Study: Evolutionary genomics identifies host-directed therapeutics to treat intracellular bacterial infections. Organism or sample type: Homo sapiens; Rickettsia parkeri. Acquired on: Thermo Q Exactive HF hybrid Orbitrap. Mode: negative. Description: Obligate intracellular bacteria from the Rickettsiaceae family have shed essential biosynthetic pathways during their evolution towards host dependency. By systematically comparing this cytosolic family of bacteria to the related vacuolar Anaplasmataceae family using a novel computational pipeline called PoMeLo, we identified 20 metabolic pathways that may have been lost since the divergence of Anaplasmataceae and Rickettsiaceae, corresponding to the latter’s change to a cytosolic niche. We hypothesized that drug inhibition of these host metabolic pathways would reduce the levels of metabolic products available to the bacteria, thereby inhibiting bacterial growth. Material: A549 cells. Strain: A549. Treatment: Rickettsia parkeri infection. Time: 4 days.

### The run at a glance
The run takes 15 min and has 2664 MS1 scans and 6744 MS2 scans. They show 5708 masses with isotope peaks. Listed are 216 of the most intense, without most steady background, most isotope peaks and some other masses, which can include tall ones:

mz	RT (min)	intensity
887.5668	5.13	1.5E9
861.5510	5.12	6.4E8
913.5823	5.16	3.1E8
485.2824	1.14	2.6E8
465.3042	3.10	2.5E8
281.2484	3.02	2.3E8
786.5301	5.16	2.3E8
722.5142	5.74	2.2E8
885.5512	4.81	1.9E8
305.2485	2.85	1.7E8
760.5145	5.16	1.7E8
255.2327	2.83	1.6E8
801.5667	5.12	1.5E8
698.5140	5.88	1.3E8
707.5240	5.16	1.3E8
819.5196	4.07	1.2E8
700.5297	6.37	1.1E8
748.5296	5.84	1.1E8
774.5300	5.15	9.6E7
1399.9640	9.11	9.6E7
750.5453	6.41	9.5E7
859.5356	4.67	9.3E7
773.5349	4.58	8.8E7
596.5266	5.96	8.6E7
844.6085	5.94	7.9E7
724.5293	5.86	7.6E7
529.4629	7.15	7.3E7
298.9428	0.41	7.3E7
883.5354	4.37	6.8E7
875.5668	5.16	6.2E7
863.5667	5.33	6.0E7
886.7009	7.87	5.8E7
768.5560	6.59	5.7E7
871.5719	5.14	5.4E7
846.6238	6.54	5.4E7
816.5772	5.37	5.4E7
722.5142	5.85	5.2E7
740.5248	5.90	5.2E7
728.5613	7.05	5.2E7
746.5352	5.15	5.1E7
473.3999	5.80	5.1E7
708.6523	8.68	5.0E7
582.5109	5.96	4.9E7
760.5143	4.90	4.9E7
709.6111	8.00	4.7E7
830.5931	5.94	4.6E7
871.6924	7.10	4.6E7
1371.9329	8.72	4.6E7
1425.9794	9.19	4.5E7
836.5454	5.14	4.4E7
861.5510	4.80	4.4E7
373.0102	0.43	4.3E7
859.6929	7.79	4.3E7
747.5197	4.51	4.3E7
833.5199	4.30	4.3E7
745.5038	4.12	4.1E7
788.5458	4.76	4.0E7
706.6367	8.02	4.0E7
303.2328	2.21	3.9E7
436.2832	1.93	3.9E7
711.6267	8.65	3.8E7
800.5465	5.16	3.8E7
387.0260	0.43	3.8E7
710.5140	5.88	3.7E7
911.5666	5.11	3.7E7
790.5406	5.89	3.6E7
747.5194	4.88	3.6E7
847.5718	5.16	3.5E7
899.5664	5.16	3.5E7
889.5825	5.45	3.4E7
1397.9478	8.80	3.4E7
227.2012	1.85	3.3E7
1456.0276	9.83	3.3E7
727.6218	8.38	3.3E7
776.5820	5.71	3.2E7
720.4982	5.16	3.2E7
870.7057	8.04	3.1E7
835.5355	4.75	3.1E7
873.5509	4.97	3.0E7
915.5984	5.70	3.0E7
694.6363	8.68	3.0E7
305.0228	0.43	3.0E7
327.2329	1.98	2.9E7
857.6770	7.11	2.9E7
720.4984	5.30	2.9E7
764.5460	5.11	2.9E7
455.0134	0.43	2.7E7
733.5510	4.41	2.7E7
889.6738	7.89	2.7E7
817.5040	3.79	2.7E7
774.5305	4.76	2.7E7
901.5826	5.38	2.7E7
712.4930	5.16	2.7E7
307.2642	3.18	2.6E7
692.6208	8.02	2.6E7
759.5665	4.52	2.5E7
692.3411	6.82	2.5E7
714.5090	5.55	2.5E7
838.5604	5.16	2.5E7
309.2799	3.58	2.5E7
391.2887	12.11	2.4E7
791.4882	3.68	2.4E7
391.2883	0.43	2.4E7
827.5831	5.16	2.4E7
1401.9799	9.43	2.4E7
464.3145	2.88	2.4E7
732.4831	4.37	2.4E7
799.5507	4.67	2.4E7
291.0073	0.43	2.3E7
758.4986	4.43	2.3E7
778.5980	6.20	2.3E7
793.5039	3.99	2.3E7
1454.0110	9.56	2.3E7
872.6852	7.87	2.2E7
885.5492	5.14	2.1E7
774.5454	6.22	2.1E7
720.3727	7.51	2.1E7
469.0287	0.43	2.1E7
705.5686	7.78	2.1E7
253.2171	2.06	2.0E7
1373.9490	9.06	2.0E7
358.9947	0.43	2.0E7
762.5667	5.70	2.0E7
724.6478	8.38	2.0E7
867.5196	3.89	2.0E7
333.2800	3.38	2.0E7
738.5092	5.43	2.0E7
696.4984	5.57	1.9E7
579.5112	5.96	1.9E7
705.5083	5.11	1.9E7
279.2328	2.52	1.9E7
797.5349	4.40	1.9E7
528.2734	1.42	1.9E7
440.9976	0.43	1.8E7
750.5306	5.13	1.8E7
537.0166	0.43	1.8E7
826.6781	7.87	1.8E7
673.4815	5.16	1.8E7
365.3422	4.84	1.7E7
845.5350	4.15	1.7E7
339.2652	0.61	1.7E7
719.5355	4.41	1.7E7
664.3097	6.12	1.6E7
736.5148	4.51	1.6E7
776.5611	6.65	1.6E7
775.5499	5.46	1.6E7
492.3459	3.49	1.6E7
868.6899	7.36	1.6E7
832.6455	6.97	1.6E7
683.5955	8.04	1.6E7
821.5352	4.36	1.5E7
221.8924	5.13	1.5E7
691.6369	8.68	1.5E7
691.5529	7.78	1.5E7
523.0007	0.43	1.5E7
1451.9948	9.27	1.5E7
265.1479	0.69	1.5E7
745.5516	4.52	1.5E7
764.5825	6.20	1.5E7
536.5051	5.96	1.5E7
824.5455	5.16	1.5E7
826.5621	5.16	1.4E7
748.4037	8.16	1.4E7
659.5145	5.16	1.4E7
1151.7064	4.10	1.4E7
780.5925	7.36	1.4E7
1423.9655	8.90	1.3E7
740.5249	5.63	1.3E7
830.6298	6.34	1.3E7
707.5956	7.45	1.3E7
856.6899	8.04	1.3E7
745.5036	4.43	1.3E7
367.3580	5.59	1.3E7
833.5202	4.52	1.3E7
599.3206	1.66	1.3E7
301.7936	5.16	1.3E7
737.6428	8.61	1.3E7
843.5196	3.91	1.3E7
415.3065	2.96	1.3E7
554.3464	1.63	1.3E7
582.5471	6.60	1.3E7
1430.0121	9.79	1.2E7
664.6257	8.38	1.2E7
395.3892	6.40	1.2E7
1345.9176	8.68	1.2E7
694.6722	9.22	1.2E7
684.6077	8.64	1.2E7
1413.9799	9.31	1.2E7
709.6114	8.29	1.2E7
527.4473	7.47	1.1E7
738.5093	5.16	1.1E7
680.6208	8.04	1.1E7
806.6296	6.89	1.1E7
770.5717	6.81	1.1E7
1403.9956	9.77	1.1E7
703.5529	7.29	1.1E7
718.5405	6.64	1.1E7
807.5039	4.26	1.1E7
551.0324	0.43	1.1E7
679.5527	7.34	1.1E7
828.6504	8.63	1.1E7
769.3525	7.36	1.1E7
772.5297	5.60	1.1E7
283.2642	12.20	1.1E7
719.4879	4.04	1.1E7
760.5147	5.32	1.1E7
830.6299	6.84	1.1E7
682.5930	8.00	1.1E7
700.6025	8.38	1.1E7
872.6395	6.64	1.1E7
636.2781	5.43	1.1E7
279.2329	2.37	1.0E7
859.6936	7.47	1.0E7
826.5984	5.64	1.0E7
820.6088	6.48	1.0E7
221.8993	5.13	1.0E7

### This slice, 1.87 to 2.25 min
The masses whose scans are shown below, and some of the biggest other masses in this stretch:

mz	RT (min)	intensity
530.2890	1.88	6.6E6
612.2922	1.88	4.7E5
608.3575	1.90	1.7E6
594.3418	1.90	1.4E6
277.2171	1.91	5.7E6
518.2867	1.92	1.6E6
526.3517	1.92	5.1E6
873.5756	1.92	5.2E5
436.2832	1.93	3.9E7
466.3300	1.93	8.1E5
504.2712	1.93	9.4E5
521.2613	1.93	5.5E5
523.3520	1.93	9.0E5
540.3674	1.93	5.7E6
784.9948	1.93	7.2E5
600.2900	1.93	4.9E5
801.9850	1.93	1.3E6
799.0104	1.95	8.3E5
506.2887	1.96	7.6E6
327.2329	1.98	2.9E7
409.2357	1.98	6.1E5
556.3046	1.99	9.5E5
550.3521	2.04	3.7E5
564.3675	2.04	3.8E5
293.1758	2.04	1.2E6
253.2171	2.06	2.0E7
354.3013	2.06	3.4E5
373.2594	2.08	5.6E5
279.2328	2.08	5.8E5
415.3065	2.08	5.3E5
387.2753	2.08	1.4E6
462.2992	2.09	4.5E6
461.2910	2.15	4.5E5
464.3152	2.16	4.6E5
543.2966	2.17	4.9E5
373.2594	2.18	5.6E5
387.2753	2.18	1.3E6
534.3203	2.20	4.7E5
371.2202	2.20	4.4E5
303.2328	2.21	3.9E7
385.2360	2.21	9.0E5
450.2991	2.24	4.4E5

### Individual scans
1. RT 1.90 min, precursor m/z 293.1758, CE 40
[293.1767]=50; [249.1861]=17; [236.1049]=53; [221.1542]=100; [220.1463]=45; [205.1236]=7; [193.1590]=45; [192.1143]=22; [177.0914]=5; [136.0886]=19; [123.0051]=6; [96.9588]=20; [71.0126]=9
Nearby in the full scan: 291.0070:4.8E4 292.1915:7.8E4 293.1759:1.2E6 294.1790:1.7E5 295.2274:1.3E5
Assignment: Precursor ion composition C17H25O4-; no structure assigned.
Peak formulas, by exact mass:
  136.0886 C9H12O-•
  177.0914 C11H13O2- (loss of C6H12O2)
  193.1590 C13H21O- (loss of C4H4O3)
  205.1236 C13H17O2- (loss of C4H8O2)
  220.1463 C14H20O2-•
  221.1542 C14H21O2- (loss of C3H4O2)
  236.1049 C13H16O4-•
  249.1861 C16H25O2- (loss of CO2)
  293.1767 C17H25O4- (precursor)

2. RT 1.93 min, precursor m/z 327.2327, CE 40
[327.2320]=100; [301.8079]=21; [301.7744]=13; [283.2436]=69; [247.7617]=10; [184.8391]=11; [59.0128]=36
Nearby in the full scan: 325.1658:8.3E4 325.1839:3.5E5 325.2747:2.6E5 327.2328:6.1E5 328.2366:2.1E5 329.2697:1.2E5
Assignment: Probably FA 22:6, C22H32O2, as [M-H]-. A better scan would help confirm this. Confidence 0.87.
Peak formulas, by exact mass:
  59.0128 C2H3O2-
  283.2436 C21H31- (loss of CO2)
  327.2320 C22H31O2- (precursor)

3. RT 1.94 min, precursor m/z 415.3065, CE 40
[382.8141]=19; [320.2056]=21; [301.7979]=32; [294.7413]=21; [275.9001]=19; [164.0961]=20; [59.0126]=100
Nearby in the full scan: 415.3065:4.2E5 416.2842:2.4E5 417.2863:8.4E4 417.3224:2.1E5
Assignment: Ion formula probably C23H43O6-. A better scan would help confirm this. Some main peaks are unassigned, so the spectrum may be mixed.

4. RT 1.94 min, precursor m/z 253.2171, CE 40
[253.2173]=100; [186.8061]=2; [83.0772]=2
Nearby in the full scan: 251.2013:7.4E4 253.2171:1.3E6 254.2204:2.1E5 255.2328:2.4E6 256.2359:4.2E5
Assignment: Ion formula probably C16H29O2-. A better scan would help confirm this.

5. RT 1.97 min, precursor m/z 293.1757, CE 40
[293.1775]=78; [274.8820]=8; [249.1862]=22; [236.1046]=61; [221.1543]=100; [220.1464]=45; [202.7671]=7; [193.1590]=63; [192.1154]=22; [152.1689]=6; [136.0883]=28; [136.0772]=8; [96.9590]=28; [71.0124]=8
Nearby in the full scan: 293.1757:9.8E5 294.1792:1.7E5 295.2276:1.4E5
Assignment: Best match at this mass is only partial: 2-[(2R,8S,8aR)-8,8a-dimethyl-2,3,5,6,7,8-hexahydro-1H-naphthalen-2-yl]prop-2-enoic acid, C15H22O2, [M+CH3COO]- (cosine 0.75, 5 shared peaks). Ranked ion formulas (unconfirmed): C17H25O4- 0.81. Under C17H25O4-: assigned product ions: 249.1862 C16H25O2-, 221.1543 C14H21O2-, 193.1590 C13H21O-. Mass differences fit CO2 to 249.1862.

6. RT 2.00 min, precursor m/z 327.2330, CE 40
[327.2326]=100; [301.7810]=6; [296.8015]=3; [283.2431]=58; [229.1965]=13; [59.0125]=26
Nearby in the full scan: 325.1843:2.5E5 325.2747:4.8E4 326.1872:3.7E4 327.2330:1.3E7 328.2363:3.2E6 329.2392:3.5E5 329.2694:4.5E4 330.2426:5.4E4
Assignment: Lipid FA 22:6 (C22H32O2, [M-H]-); chains and positions are not fixed. Confidence 0.95.
Peak formulas, by exact mass:
  229.1965 C17H25- (loss of C5H6O2)
  283.2431 C21H31- (loss of CO2)
  327.2326 C22H31O2- (precursor)

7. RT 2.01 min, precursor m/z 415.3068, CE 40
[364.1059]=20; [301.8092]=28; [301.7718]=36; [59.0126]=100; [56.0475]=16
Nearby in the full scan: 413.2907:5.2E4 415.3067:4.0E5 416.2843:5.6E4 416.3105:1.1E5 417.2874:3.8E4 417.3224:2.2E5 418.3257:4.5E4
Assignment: Ion formula probably C23H43O6-.

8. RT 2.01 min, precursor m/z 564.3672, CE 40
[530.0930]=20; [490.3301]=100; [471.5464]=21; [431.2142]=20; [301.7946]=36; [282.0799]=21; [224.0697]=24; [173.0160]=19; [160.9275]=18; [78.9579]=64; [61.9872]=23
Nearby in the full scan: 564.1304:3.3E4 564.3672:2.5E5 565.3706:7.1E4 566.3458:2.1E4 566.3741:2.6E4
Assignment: Ion formula probably C28H55NO8P-.

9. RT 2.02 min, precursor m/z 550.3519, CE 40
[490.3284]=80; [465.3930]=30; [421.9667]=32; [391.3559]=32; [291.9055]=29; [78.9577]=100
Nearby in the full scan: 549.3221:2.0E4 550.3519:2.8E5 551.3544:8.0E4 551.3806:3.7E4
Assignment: Ion formula probably C27H53NO8P-.

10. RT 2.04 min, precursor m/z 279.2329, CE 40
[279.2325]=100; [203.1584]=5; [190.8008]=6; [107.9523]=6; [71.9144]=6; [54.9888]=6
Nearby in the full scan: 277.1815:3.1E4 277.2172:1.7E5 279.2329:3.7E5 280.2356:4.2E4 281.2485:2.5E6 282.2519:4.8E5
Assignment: Ion formula probably C18H31O2-. A better scan would help confirm this.

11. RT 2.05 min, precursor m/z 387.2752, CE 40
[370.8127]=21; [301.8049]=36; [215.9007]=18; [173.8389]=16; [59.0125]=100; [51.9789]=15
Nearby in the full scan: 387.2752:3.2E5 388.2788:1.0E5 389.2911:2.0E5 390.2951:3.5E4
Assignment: Ion formula probably C21H39O6-. A better scan would help confirm this. Some main peaks are unassigned, so the spectrum may be mixed.

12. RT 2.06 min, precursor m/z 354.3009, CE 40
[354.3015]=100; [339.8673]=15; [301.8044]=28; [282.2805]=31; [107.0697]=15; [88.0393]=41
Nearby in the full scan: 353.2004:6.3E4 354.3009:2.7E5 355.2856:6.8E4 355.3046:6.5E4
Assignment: Ion formula probably C21H40NO3-. A better scan would help confirm this. Confidence 0.85.
Peak formulas, by exact mass:
  88.0393 C3H6NO2-
  282.2805 C18H36NO- (loss of C3H4O2)
  354.3015 C21H40NO3- (precursor)

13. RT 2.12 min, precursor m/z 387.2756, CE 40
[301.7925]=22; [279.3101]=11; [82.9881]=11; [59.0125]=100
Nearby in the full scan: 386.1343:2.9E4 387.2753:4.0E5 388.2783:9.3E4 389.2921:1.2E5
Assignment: Ion formula probably C21H39O6-.

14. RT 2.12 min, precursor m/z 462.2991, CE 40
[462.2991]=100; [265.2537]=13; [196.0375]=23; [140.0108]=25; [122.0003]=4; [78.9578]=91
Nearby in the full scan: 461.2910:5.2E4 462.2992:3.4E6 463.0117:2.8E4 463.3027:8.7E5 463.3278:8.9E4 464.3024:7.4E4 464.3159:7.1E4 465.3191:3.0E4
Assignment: Ion formula C23H45NO6P-; adduct and structure open.

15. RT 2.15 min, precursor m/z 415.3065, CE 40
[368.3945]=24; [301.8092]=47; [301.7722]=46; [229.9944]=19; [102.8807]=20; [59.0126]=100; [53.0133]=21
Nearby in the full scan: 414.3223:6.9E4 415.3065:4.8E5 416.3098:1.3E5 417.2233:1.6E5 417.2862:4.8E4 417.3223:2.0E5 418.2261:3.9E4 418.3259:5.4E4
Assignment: Ion formula probably C23H43O6-. A better scan would help confirm this. Some main peaks are unassigned, so the spectrum may be mixed.

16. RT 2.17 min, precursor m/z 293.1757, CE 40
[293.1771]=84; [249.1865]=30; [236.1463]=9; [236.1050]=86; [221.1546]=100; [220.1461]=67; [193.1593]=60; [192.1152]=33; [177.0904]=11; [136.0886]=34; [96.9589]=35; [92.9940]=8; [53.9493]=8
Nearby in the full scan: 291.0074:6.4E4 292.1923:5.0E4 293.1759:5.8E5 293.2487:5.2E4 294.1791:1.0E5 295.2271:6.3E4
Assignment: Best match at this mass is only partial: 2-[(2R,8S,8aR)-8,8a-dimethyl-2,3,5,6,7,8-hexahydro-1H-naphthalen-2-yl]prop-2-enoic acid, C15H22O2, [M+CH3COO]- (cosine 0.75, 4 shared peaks). Ranked ion formulas (unconfirmed): C17H25O4- 0.78. Under C17H25O4-: fragment formulas: 249.1865 C16H25O2-, 221.1546 C14H21O2-, 193.1593 C13H21O-.

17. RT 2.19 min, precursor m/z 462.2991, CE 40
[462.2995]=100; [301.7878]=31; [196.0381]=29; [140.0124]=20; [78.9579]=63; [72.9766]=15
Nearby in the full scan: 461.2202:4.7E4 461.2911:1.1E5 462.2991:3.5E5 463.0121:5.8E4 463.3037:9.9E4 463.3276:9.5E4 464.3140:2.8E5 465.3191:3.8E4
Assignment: Ion formula C23H45NO6P-; adduct and structure open. A better scan would help confirm this.

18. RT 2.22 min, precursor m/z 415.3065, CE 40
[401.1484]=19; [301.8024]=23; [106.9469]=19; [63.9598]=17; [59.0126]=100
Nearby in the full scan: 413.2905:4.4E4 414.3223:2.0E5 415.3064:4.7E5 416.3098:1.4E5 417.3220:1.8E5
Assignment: Ion formula probably C23H43O6-. A better scan would help confirm this.

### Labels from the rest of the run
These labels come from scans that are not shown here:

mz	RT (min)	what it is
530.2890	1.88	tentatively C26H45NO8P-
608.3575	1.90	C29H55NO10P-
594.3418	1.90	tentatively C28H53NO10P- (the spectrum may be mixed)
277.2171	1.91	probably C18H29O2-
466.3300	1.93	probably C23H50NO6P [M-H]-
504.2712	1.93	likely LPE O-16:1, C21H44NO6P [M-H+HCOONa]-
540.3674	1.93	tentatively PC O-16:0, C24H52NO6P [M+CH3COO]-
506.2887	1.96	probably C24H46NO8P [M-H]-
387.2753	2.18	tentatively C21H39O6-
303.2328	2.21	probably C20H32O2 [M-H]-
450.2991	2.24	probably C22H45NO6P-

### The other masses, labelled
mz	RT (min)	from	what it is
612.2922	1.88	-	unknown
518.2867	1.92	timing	probably [M-H+CH3COONa]- of the molecule that gives 504.2712 (likely LPE O-16:1)
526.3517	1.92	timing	probably [M+HCOO]- of the molecule that gives 540.3674 (tentatively PC O-16:0)
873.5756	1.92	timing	probably [2M-H]- of the molecule that gives 504.2712 (likely LPE O-16:1)
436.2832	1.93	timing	probably [M-H]- of the molecule that gives 504.2712 (likely LPE O-16:1)
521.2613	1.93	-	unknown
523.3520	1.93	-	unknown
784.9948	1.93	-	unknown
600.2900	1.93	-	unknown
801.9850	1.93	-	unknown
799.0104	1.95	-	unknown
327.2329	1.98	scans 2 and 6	likely FA 22:6, C22H32O2 [M-H]-
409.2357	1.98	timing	probably [M-H+CH3COONa]- of the molecule that gives 327.2329 (likely FA 22:6)
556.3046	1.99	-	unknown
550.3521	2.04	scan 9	tentatively C27H53NO8P-
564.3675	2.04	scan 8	tentatively C28H55NO8P-
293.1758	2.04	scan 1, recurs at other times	C17H25O4- (perhaps background, or a peak's tail)
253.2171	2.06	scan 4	tentatively C16H29O2-
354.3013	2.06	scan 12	tentatively C21H40NO3-
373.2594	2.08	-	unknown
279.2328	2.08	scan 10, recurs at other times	tentatively C18H31O2- (perhaps background, or a peak's tail)
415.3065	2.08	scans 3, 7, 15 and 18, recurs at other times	tentatively C23H43O6- (the spectrum may be mixed) (perhaps background, or a peak's tail)
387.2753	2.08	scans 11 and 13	tentatively C21H39O6- (the spectrum may be mixed)
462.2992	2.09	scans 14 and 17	probably C23H45NO6P-
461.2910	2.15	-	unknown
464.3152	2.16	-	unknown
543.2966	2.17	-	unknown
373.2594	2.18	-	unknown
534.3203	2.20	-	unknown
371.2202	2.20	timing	probably [M-H+HCOONa]- of the molecule that gives 303.2328 (C20H32O2)
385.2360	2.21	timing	probably [M-H+CH3COONa]- of the molecule that gives 303.2328 (C20H32O2)

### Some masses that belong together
- At 1.93 min, 4 masses probably come from one molecule, likely LPE O-16:1 (C21H44NO6P): 504.2712 [M-H+HCOONa]-, 436.2832 [M-H]-, 518.2867 [M-H+CH3COONa]- and 873.5756 [2M-H]-.
- At 1.93 min, 2 masses probably come from one molecule, tentatively PC O-16:0 (C24H52NO6P): 540.3674 [M+CH3COO]- and 526.3517 [M+HCOO]-.
- At 1.98 min, 2 masses probably come from one molecule, likely FA 22:6 (C22H32O2): 327.2329 [M-H]- and 409.2357 [M-H+CH3COONa]-.
- At 2.21 min, 3 masses probably come from one molecule, C20H32O2: 303.2328 [M-H]-, 371.2202 [M-H+HCOONa]- and 385.2360 [M-H+CH3COONa]-.